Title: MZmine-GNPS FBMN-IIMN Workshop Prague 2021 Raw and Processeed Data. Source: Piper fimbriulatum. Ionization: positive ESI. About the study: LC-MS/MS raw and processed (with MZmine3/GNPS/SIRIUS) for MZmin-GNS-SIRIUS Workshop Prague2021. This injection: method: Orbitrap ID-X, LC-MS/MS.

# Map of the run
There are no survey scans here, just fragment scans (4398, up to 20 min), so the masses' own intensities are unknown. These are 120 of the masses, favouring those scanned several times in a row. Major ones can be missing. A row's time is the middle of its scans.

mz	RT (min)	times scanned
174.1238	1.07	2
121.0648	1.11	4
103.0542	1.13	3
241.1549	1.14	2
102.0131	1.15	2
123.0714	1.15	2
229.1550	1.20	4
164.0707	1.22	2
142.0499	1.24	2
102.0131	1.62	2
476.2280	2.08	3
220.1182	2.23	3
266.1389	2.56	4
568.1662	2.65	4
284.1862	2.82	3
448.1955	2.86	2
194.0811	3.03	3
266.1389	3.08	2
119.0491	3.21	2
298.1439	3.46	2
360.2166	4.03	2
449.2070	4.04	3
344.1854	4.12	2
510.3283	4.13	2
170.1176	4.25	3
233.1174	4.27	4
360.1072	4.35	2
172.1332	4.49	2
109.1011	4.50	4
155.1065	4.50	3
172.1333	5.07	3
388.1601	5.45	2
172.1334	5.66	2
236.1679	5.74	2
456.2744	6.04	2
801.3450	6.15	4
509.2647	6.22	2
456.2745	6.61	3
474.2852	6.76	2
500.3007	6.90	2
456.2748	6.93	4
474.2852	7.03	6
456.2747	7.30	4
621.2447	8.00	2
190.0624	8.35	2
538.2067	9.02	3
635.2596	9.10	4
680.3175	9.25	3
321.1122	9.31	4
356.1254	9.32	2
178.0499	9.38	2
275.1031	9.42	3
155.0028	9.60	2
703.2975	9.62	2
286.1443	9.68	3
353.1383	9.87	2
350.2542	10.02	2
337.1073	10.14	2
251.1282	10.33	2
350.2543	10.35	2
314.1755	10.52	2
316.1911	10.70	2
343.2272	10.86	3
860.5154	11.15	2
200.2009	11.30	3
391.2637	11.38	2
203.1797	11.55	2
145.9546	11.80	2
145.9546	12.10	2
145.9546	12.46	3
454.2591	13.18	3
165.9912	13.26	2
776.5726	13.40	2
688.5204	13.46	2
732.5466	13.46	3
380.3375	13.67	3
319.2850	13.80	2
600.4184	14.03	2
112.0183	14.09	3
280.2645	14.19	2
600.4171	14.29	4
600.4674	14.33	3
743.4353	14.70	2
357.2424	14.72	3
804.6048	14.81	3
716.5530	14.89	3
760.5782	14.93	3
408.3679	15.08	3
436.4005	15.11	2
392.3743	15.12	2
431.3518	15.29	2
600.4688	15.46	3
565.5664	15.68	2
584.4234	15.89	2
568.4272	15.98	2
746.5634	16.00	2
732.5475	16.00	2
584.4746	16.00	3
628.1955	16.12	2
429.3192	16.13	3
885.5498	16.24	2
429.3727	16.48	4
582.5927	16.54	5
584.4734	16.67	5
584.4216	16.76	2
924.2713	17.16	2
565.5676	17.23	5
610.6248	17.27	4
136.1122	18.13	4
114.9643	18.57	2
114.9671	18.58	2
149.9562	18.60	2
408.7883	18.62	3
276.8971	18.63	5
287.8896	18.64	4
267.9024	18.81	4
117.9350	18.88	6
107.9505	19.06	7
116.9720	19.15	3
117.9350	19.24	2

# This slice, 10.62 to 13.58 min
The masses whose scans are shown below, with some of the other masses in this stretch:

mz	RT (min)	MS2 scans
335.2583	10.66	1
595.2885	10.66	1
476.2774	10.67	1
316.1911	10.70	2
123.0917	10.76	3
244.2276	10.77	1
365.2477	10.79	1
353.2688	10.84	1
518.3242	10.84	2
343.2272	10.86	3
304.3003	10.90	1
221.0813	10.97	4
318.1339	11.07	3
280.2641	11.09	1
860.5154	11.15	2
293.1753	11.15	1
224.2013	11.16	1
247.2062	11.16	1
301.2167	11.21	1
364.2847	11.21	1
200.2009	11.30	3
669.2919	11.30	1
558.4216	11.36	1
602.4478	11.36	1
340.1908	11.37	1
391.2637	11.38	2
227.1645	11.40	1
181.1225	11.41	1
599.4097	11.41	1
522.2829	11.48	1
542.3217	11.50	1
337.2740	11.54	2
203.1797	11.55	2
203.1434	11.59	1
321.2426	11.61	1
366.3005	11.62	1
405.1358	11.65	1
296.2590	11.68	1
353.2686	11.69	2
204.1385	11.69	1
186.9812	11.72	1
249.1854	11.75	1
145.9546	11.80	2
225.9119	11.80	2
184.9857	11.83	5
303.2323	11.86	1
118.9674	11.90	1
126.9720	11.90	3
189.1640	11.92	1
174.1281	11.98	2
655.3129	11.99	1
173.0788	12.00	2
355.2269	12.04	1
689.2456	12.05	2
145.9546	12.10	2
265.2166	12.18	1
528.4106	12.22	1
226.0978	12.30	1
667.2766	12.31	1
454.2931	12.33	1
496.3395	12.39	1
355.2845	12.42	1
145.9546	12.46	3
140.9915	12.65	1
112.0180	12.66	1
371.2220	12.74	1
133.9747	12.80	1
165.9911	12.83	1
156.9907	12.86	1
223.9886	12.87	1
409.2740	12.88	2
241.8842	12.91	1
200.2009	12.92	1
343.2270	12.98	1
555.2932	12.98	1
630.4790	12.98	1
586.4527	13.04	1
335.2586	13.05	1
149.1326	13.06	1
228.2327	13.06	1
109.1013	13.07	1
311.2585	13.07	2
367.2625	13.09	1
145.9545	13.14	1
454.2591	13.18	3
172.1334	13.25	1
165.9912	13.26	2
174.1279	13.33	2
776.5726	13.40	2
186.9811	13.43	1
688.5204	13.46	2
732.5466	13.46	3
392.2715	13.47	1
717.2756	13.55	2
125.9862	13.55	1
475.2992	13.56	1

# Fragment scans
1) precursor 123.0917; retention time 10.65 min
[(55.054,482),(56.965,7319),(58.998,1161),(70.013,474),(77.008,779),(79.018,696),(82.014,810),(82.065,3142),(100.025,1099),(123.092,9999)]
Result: Low-mass fragments fit 82.065 C5H8N+, 55.054 C4H7+.

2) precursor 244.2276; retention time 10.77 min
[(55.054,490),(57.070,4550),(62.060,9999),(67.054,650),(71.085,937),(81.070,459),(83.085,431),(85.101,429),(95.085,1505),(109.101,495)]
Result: Level 2: N-lauroylethanolamine | C14H29NO2 | [M+H]+ | CCCCCCCCCCCC(=O)NCCO Chain, branch and double-bond positions are not determined.
Peak assignments: 55.054 C4H7+ (C10H23NO2 lost); 57.070 C4H9+ (C10H21NO2 lost); 62.060 C2H8NO+ (C12H22O lost); 67.054 C5H7+; 71.085 C5H11+ (C9H19NO2 lost); 81.070 C6H9+; 95.085 C7H11+; 109.101 C8H13+

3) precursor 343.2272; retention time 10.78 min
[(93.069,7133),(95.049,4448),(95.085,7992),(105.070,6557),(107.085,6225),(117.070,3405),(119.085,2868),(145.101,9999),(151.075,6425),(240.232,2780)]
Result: Composition C22H31O3+; not identified further. Confidence 1.00.
Peak assignments: 93.069 C7H9+; 95.049 C6H7O+; 95.085 C7H11+; 105.070 C8H9+; 107.085 C8H11+; 117.070 C9H9+; 119.085 C9H11+; 145.101 C11H13+ (C11H18O3 lost); 151.075 C9H11O2+ (C13H20O lost)

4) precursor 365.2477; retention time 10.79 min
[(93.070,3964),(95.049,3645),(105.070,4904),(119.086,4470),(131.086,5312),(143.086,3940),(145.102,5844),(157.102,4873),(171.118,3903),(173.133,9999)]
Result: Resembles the [M+H]+ spectrum of Fluoxymesterone (CC1(O)CCC2C3CCC4=CC(=O)CCC4(C)C3(F)C(O)CC21C, m/z 337.2173); the precursor differs by +C2H4. (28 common, 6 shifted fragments) So [M+H]+ of C22H33FO3. The formula is firmer than the structure.
Peak assignments: 143.086 C8H12FO+; 145.102 C8H14FO+; 157.102 C9H14FO+; 171.118 C10H16FO+ (C12H18O2 lost); 173.133 C10H18FO+ (C12H16O2 lost)

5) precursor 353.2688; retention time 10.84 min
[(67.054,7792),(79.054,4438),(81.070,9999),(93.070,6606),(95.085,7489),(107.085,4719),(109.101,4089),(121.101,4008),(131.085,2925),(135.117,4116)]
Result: [M+H]+ of MG 18:3, C21H36O4. Confidence 0.93.
Peak assignments: 67.054 C5H7+; 79.054 C6H7+; 81.070 C6H9+; 93.070 C7H9+; 95.085 C7H11+; 107.085 C8H11+; 109.101 C8H13+; 121.101 C9H13+; 131.085 C10H11+; 135.117 C10H15+

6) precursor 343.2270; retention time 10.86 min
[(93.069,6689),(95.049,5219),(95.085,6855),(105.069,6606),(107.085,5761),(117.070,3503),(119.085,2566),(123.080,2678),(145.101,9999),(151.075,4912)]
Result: Composition C22H31O3+; not identified further. Confidence 1.00.
Peak assignments: 93.069 C7H9+; 95.049 C6H7O+; 95.085 C7H11+; 105.069 C8H9+; 107.085 C8H11+; 117.070 C9H9+; 119.085 C9H11+; 123.080 C8H11O+; 145.101 C11H13+ (C11H18O3 lost); 151.075 C9H11O2+ (C13H20O lost)

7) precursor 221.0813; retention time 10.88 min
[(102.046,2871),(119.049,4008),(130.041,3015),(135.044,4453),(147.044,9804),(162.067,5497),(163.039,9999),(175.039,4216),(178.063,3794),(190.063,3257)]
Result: [M+H-H2O]+ of 3,4,5-Trimethoxycinnamic acid (C12H14O5); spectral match. COc1cc(C=CC(=O)O)cc(OC)c1OC.
Peak assignments: 102.046 C8H6+•; 119.049 C8H7O+ (C4H6O3 lost); 130.041 C9H6O+•; 135.044 C8H7O2+ (C4H6O2 lost); 147.044 C9H7O2+ coumaroyl acylium; 162.067 C10H10O2+•; 163.039 C9H7O3+ caffeoyl acylium; 175.039 C10H7O3+ (C2H6O lost); 178.063 C10H10O3+•; 190.063 C11H10O3+•

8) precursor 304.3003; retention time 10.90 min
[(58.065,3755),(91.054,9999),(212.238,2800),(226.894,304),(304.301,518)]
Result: [M]+ of C21H38N: Benzododecinium, CCCCCCCCCCCC[N+](C)(C)Cc1ccccc1, or an isomer much like it. Confidence 0.97. Class: Benzene and substituted derivatives.
Peak assignments: 58.065 C3H8N+; 91.054 C7H7+; 212.238 C14H30N+ (C7H8 lost); 304.301 precursor

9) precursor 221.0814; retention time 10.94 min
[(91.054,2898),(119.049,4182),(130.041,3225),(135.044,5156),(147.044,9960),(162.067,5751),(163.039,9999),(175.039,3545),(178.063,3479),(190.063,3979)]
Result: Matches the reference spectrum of 3,4,5-Trimethoxycinnamic acid. Formula C12H14O5, ion [M+H-H2O]+, structure COc1cc(C=CC(=O)O)cc(OC)c1OC.
Peak assignments: 91.054 C7H7+ benzyl/tropylium; 119.049 C8H7O+ (C4H6O3 lost); 130.041 C9H6O+•; 135.044 C8H7O2+ (C4H6O2 lost); 147.044 C9H7O2+ coumaroyl acylium; 162.067 C10H10O2+•; 163.039 C9H7O3+ caffeoyl acylium; 175.039 C10H7O3+ (C2H6O lost); 178.063 C10H10O3+•; 190.063 C11H10O3+•

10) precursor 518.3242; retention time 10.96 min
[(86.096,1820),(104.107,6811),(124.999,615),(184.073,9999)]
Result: Fragments are those of a lysophosphatidylcholine. Mass fits LPC 18:3, C26H48NO7P, as [M+H]+. The chain is known only by its carbons and double bonds.
Peak assignments: 86.096 C5H12N+; 104.107 C5H14NO+; 124.999 C2H6O4P+; 184.073 C5H15NO4P+

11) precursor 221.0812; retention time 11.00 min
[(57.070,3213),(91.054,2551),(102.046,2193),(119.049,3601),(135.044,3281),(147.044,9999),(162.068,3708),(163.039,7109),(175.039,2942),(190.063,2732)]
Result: Composition C12H13O4+; not identified further. Confidence 1.00. Class: Cinnamic acids and derivatives. Possibly formed in the source.
Peak assignments: 57.070 C4H9+ (C8H4O4 lost); 91.054 C7H7+ (C5H6O4 lost); 102.046 C8H6+•; 119.049 C8H7O+ (C4H6O3 lost); 135.044 C8H7O2+ (C4H6O2 lost); 147.044 C9H7O2+ (C3H6O2 lost); 162.068 C10H10O2+•; 163.039 C9H7O3+ (C3H6O lost); 175.039 C10H7O3+ (C2H6O lost); 190.063 C11H10O3+•

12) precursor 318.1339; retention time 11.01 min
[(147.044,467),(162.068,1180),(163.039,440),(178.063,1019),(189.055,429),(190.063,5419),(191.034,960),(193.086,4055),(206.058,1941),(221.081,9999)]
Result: Neutral formula C17H19NO5 ([M+H]+); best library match Piperlongumine, SMILES COc1cc(C=CC(=O)N2CCC=CC2=O)cc(OC)c1OC.
Peak assignments: 147.044 C9H7O2+ coumaroyl acylium; 162.068 C10H10O2+•; 163.039 C9H7O3+ caffeoyl acylium; 178.063 C10H10O3+•; 189.055 C11H9O3+ (C6H11NO2 lost); 190.063 C11H10O3+•; 191.034 C10H7O4+ (C7H13NO lost); 193.086 C11H13O3+ (*C=Cc1cc(OC)c(OC)c(OC)c1); 206.058 C11H10O4+•

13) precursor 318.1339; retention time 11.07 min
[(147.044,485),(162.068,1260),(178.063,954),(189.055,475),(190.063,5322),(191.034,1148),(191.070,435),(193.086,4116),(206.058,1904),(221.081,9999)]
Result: Putatively Piperlongumine (C17H19NO5, [M+H]+): COc1cc(C=CC(=O)N2CCC=CC2=O)cc(OC)c1OC.
Peak assignments: 147.044 C9H7O2+ coumaroyl acylium; 162.068 C10H10O2+•; 189.055 C11H9O3+ (C6H11NO2 lost); 190.063 C11H10O3+•; 191.034 C10H7O4+ (C7H13NO lost); 191.070 C11H11O3+ (C6H9NO2 lost); 193.086 C11H13O3+ (*C=Cc1cc(OC)c(OC)c(OC)c1); 206.058 C11H10O4+•

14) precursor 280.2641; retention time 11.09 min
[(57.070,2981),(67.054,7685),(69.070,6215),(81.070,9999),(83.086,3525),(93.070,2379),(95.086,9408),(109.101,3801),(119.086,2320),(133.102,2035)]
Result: Composition C18H34NO+; not identified further. Confidence 1.00.
Peak assignments: 57.070 C4H9+; 67.054 C5H7+; 69.070 C5H9+; 81.070 C6H9+ (C12H25NO lost); 83.086 C6H11+ (C12H23NO lost); 93.070 C7H9+ (C11H25NO lost); 95.086 C7H11+ (C11H23NO lost); 109.101 C8H13+ (C10H21NO lost); 119.086 C9H11+; 133.102 C10H13+

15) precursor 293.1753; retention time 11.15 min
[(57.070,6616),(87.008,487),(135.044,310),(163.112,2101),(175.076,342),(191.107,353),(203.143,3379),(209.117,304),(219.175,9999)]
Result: Ion C17H25O4+, likely [M+H]+ of C17H24O4; structure open. Confidence 0.99.
Peak assignments: 57.070 C4H9+; 87.008 C3H3O3+; 163.112 C11H15O+ (C6H10O3 lost); 203.143 C14H19O+ (C3H6O3 lost); 219.175 C15H23O+ (C2H2O3 lost)
Structure candidates for C17H24O4 [M+H]+, most likely first: 48% 3-(3,5-ditert-butyl-4-hydroxyphenyl)-2-oxopropanoic acid, CC(C)(C)c1cc(CC(=O)C(=O)O)cc(C(C)(C)C)c1O; 52% other

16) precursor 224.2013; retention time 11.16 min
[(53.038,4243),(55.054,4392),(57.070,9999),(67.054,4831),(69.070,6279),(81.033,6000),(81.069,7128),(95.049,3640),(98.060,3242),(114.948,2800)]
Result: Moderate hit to Pellitorine, CCCCCC=CC=CC(=O)NCC(C)C; C14H25NO as [M+H]+. The formula is firmer than the structure.
Peak assignments: 53.038 C4H5+ (C10H21NO lost); 55.054 C4H7+ (C10H19NO lost); 57.070 C4H9+ (C10H17NO lost); 67.054 C5H7+ (C9H19NO lost); 69.070 C5H9+ (C9H17NO lost); 81.033 C5H5O+ (C9H21N lost); 81.069 C6H9+ (C8H17NO lost); 95.049 C6H7O+ (C8H19N lost); 98.060 C5H8NO+ (C9H18 lost)

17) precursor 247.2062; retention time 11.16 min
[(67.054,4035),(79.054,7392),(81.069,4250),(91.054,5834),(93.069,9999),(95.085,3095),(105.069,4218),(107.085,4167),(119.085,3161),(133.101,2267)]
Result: Composition C17H27O+; not identified further. Confidence 0.99.
Peak assignments: 67.054 C5H7+ (C12H20O lost); 79.054 C6H7+ (C11H20O lost); 81.069 C6H9+ (C11H18O lost); 91.054 C7H7+ (C10H20O lost); 93.069 C7H9+ (C10H18O lost); 95.085 C7H11+ (C10H16O lost); 105.069 C8H9+ (C9H18O lost); 107.085 C8H11+ (C9H16O lost); 119.085 C9H11+ (C8H16O lost); 133.101 C10H13+ (C7H14O lost)

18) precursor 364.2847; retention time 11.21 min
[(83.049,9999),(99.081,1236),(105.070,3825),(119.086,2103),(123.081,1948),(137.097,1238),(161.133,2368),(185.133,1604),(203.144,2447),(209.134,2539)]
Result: Low-mass fragments fit 123.081 C8H11O+, 105.070 C8H9+, 83.049 C5H7O+. Formula candidates: C22H38NO3+, score 0.30.

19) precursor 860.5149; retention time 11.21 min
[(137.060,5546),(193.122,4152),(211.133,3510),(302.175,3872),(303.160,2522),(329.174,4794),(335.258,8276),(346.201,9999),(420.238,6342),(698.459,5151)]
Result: Precursor loses C6H10O5 to 698.459. Low-mass fragments fit 137.060 C8H9O2+.

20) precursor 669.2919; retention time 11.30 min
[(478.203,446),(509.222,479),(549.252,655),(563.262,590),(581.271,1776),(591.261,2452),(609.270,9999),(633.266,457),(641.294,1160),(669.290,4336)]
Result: Ion formula probably C37H41N4O8+. Confidence 0.54.
Peak assignments: 509.222 C35H29N2O2+; 609.270 C35H37N4O6+ (C2H4O2 lost); 641.294 C36H41N4O7+ (CO lost); 669.290 precursor

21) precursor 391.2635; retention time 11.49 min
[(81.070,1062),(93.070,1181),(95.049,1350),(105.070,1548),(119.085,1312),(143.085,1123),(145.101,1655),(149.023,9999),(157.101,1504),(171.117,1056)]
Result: Low-mass fragments fit 171.117 C13H15+, 157.101 C12H13+, 145.101 C11H13+, 143.085 C11H11+, 119.085 C9H11+, 105.070 C8H9+, 95.049 C6H7O+, 93.070 C7H9+, 81.070 C6H9+.

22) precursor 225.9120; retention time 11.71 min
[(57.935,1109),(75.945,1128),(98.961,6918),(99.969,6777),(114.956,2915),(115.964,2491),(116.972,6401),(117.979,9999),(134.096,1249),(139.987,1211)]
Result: Reads as inorganic or metal-containing ion. Confidence 0.80.

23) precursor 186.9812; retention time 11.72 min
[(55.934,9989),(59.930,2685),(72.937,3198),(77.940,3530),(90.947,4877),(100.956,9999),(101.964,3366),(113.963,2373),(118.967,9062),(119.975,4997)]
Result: Reads as inorganic or metal-containing ion. Confidence 0.80.

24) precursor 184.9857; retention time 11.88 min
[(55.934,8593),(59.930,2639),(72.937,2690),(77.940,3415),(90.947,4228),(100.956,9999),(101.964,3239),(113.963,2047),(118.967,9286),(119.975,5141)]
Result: Reads as inorganic or metal-containing ion. Confidence 0.80.

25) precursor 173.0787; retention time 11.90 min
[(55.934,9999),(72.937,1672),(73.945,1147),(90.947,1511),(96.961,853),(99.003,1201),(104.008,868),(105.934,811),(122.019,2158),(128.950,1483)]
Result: Reads as inorganic or metal-containing ion. Confidence 0.80.

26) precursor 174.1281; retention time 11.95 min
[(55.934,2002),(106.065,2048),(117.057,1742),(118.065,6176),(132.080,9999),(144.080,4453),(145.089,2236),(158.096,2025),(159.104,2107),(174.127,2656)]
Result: Ion C12H16N+, likely [M+H]+ of C12H15N; structure open. Confidence 0.79.
Peak assignments: 106.065 C7H8N+ (C5H8 lost); 117.057 C8H7N+•; 118.065 C8H8N+ (C4H8 lost); 132.080 C9H10N+ (C3H6 lost); 144.080 C10H10N+ (C2H6 lost); 145.089 C10H11N+•; 158.096 C11H12N+ (CH4 lost); 159.104 C11H13N+•; 174.127 precursor
Structure candidates for C12H15N [M+H]+, most likely first: 45% 2,2,4-Trimethyl-1,2-dihydroquinoline, CC1=CC(C)(C)Nc2ccccc21; 6% 2,2,3-trimethyl-1H-quinoline, CC1=Cc2ccccc2NC1(C)C; 49% other

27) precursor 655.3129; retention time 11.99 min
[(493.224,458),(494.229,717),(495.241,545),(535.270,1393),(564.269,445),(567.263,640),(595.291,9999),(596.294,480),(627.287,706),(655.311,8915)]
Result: Ion C37H43N4O7+, likely [M+H]+ of C37H42N4O7; structure open. Confidence 0.86.
Peak assignments: 493.224 C35H29N2O+; 495.241 C35H31N2O+; 564.269 C31H38N3O7+ (C6H5N lost); 595.291 C35H39N4O5+ (C2H4O2 lost); 655.311 precursor

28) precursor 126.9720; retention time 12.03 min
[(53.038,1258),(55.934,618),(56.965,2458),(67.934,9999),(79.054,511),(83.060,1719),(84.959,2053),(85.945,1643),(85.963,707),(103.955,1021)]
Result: Reads as inorganic or metal-containing ion. Confidence 0.80.

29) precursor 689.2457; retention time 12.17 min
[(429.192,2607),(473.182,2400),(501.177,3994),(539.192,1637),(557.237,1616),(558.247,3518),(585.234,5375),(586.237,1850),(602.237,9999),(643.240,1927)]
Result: Precursor loses CH2O2 to 643.240. Formula candidates: C35H37N4O11+, score 0.31.

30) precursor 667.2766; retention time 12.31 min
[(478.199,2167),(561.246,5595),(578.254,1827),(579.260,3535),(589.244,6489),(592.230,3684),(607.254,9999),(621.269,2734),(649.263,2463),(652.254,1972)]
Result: Ion formula probably C37H39N4O8+. Confidence 0.87.
Peak assignments: 478.199 C31H28NO4+ (C6H11N3O4 lost); 578.254 C36H36NO6+ (CH3N3O2 lost); 589.244 C35H33N4O5+ (C2H6O3 lost); 592.230 C36H34NO7+ (CH5N3O lost); 607.254 C35H35N4O6+ (C2H4O2 lost); 621.269 C36H37N4O6+ (CH2O2 lost); 649.263 C37H37N4O7+ (H2O lost)

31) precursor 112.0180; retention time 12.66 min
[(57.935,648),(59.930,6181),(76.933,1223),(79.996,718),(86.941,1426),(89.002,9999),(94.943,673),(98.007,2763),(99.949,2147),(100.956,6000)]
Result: Reads as inorganic or metal-containing ion. Confidence 0.80.

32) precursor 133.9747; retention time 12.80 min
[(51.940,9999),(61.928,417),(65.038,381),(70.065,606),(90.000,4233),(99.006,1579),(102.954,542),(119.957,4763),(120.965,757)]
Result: Reads as inorganic or metal-containing ion. Confidence 0.80.

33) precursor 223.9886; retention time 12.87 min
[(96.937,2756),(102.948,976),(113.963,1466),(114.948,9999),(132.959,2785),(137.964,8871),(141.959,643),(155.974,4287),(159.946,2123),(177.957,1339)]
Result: Reads as inorganic or metal-containing ion. Confidence 0.80.

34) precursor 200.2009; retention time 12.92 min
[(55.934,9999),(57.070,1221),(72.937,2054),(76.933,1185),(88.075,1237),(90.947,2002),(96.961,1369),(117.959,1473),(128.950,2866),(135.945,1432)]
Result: Composition C12H26NO+; not identified further. Much of the strong signal is not assigned to this ion.

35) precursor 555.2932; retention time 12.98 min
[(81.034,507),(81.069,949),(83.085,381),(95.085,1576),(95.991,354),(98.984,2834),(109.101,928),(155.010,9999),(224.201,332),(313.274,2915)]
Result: Likely the lipid LPI 16:0 (C25H49O12P, [M+H-H2O]+). Confidence 0.79.
Peak assignments: 81.034 C5H5O+; 81.069 C6H9+; 95.085 C7H11+; 98.984 H4O4P+; 109.101 C8H13+; 155.010 C3H8O5P+; 313.274 C19H37O3+

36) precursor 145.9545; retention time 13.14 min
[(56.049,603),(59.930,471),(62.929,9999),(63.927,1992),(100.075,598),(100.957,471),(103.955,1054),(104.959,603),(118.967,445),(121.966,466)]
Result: Reads as inorganic or metal-containing ion. This scan alone may not settle the call. Confidence 0.78.

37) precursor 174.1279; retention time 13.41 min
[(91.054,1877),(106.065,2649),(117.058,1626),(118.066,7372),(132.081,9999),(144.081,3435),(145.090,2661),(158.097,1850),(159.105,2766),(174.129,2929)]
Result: Ion C12H16N+, likely [M+H]+ of C12H15N; structure open. This scan alone may not settle the call. Confidence 0.75.
Peak assignments: 91.054 C7H7+ (C5H9N lost); 106.065 C7H8N+ (C5H8 lost); 117.058 C8H7N+•; 118.066 C8H8N+ (C4H8 lost); 132.081 C9H10N+ (C3H6 lost); 144.081 C10H10N+ (C2H6 lost); 174.129 precursor
Structure candidates for C12H15N [M+H]+, most likely first: 41% 2,2,4-Trimethyl-1,2-dihydroquinoline, CC1=CC(C)(C)Nc2ccccc21; 5% 2,2,3-trimethyl-1H-quinoline, CC1=Cc2ccccc2NC1(C)C; 54% other

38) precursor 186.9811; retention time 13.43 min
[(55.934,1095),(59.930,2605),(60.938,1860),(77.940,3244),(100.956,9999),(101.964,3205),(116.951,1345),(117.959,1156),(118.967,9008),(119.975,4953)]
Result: Reads as inorganic or metal-containing ion. Confidence 0.80.

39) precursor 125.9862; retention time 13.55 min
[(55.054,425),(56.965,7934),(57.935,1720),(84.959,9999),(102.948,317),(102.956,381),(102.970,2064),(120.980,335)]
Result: Reads as inorganic or metal-containing ion. Confidence 0.80.

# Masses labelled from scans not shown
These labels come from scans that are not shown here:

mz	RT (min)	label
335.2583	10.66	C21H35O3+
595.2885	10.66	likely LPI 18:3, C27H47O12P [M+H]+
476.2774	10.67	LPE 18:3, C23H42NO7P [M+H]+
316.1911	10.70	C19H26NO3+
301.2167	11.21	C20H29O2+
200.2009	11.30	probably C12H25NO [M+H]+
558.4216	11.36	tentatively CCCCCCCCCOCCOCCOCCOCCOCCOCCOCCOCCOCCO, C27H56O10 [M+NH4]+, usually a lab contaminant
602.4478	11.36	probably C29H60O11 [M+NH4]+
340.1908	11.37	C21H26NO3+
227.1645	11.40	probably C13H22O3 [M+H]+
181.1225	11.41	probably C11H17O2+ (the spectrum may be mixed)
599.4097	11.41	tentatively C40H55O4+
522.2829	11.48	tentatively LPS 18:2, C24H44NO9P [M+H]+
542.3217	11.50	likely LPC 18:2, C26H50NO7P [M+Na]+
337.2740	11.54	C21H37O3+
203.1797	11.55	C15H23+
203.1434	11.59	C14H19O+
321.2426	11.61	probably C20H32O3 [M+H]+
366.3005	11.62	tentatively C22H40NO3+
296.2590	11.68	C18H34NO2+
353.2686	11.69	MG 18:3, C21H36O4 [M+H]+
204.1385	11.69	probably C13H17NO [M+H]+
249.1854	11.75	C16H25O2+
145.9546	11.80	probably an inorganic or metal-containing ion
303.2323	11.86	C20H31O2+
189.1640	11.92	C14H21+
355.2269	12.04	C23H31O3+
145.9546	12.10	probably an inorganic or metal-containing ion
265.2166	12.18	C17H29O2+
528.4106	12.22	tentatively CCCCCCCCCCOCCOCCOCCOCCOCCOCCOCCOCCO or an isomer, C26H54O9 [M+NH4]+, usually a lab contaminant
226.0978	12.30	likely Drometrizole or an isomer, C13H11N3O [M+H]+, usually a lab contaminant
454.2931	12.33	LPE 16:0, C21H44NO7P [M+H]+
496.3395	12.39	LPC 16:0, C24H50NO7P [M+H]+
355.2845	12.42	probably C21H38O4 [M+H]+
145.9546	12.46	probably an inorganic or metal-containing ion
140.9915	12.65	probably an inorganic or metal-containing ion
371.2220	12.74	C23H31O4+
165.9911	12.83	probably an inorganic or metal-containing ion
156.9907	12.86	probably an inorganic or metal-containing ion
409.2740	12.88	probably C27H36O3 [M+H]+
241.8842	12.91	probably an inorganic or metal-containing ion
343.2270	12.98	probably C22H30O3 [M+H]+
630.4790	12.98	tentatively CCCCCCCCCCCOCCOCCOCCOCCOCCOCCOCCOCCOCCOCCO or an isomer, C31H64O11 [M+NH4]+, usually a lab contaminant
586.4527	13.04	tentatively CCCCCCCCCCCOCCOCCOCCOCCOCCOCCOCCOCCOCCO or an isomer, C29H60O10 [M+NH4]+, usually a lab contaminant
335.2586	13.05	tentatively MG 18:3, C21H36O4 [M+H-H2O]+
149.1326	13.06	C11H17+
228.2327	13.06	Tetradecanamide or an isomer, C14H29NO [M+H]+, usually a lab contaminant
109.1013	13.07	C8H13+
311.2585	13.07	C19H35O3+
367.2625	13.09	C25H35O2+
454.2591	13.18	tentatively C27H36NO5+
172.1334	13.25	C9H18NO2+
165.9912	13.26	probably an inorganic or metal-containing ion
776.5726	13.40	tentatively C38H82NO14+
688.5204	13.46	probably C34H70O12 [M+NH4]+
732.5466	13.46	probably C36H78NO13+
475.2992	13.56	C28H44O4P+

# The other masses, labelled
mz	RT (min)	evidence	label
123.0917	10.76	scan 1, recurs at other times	unknown (perhaps background, or a peak's tail)
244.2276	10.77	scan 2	putatively N-lauroylethanolamine or an isomer, C14H29NO2 [M+H]+
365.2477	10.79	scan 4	probably C22H33FO3 [M+H]+
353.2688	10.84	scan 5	MG 18:3, C21H36O4 [M+H]+
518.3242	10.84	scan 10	LPC 18:3, C26H48NO7P [M+H]+
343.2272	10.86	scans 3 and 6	C22H31O3+
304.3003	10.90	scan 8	Benzododecinium or an isomer, C21H38N [M]+, usually a lab contaminant
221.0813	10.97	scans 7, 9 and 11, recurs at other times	putatively 3,4,5-Trimethoxycinnamic acid, C12H14O5 [M+H-H2O]+ (perhaps background, or a peak's tail)
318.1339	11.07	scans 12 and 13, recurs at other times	putatively Piperlongumine, C17H19NO5 [M+H]+ (perhaps background, or a peak's tail)
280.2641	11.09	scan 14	C18H34NO+
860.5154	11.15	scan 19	unknown
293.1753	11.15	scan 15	probably C17H24O4 [M+H]+
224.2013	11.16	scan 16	tentatively Pellitorine or an isomer, C14H25NO [M+H]+
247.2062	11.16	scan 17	C17H27O+
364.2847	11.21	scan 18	unknown
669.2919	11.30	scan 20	tentatively C37H41N4O8+
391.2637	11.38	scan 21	unknown
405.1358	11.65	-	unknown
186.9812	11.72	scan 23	probably an inorganic or metal-containing ion
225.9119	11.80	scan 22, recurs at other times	probably an inorganic or metal-containing ion (perhaps background, or a peak's tail)
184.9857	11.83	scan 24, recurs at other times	probably an inorganic or metal-containing ion (perhaps background, or a peak's tail)
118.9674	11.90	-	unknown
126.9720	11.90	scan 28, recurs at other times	probably an inorganic or metal-containing ion (perhaps background, or a peak's tail)
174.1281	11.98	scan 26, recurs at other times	probably C12H15N [M+H]+ (perhaps background, or a peak's tail)
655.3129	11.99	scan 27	probably C37H42N4O7 [M+H]+
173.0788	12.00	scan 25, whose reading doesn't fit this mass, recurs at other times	unknown (perhaps background, or a peak's tail)
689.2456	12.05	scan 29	unknown
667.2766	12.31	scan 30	tentatively C37H39N4O8+
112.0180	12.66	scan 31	probably an inorganic or metal-containing ion
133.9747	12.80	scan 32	probably an inorganic or metal-containing ion
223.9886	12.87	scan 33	probably an inorganic or metal-containing ion
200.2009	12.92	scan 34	probably C12H26NO+ (the spectrum may be mixed)
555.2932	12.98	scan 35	likely LPI 16:0, C25H49O12P [M+H-H2O]+
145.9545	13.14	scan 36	probably an inorganic or metal-containing ion
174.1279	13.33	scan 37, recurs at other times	probably C12H15N [M+H]+ (perhaps background, or a peak's tail)
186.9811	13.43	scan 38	probably an inorganic or metal-containing ion
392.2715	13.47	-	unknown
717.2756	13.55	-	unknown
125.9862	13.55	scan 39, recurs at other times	probably an inorganic or metal-containing ion (perhaps background, or a peak's tail)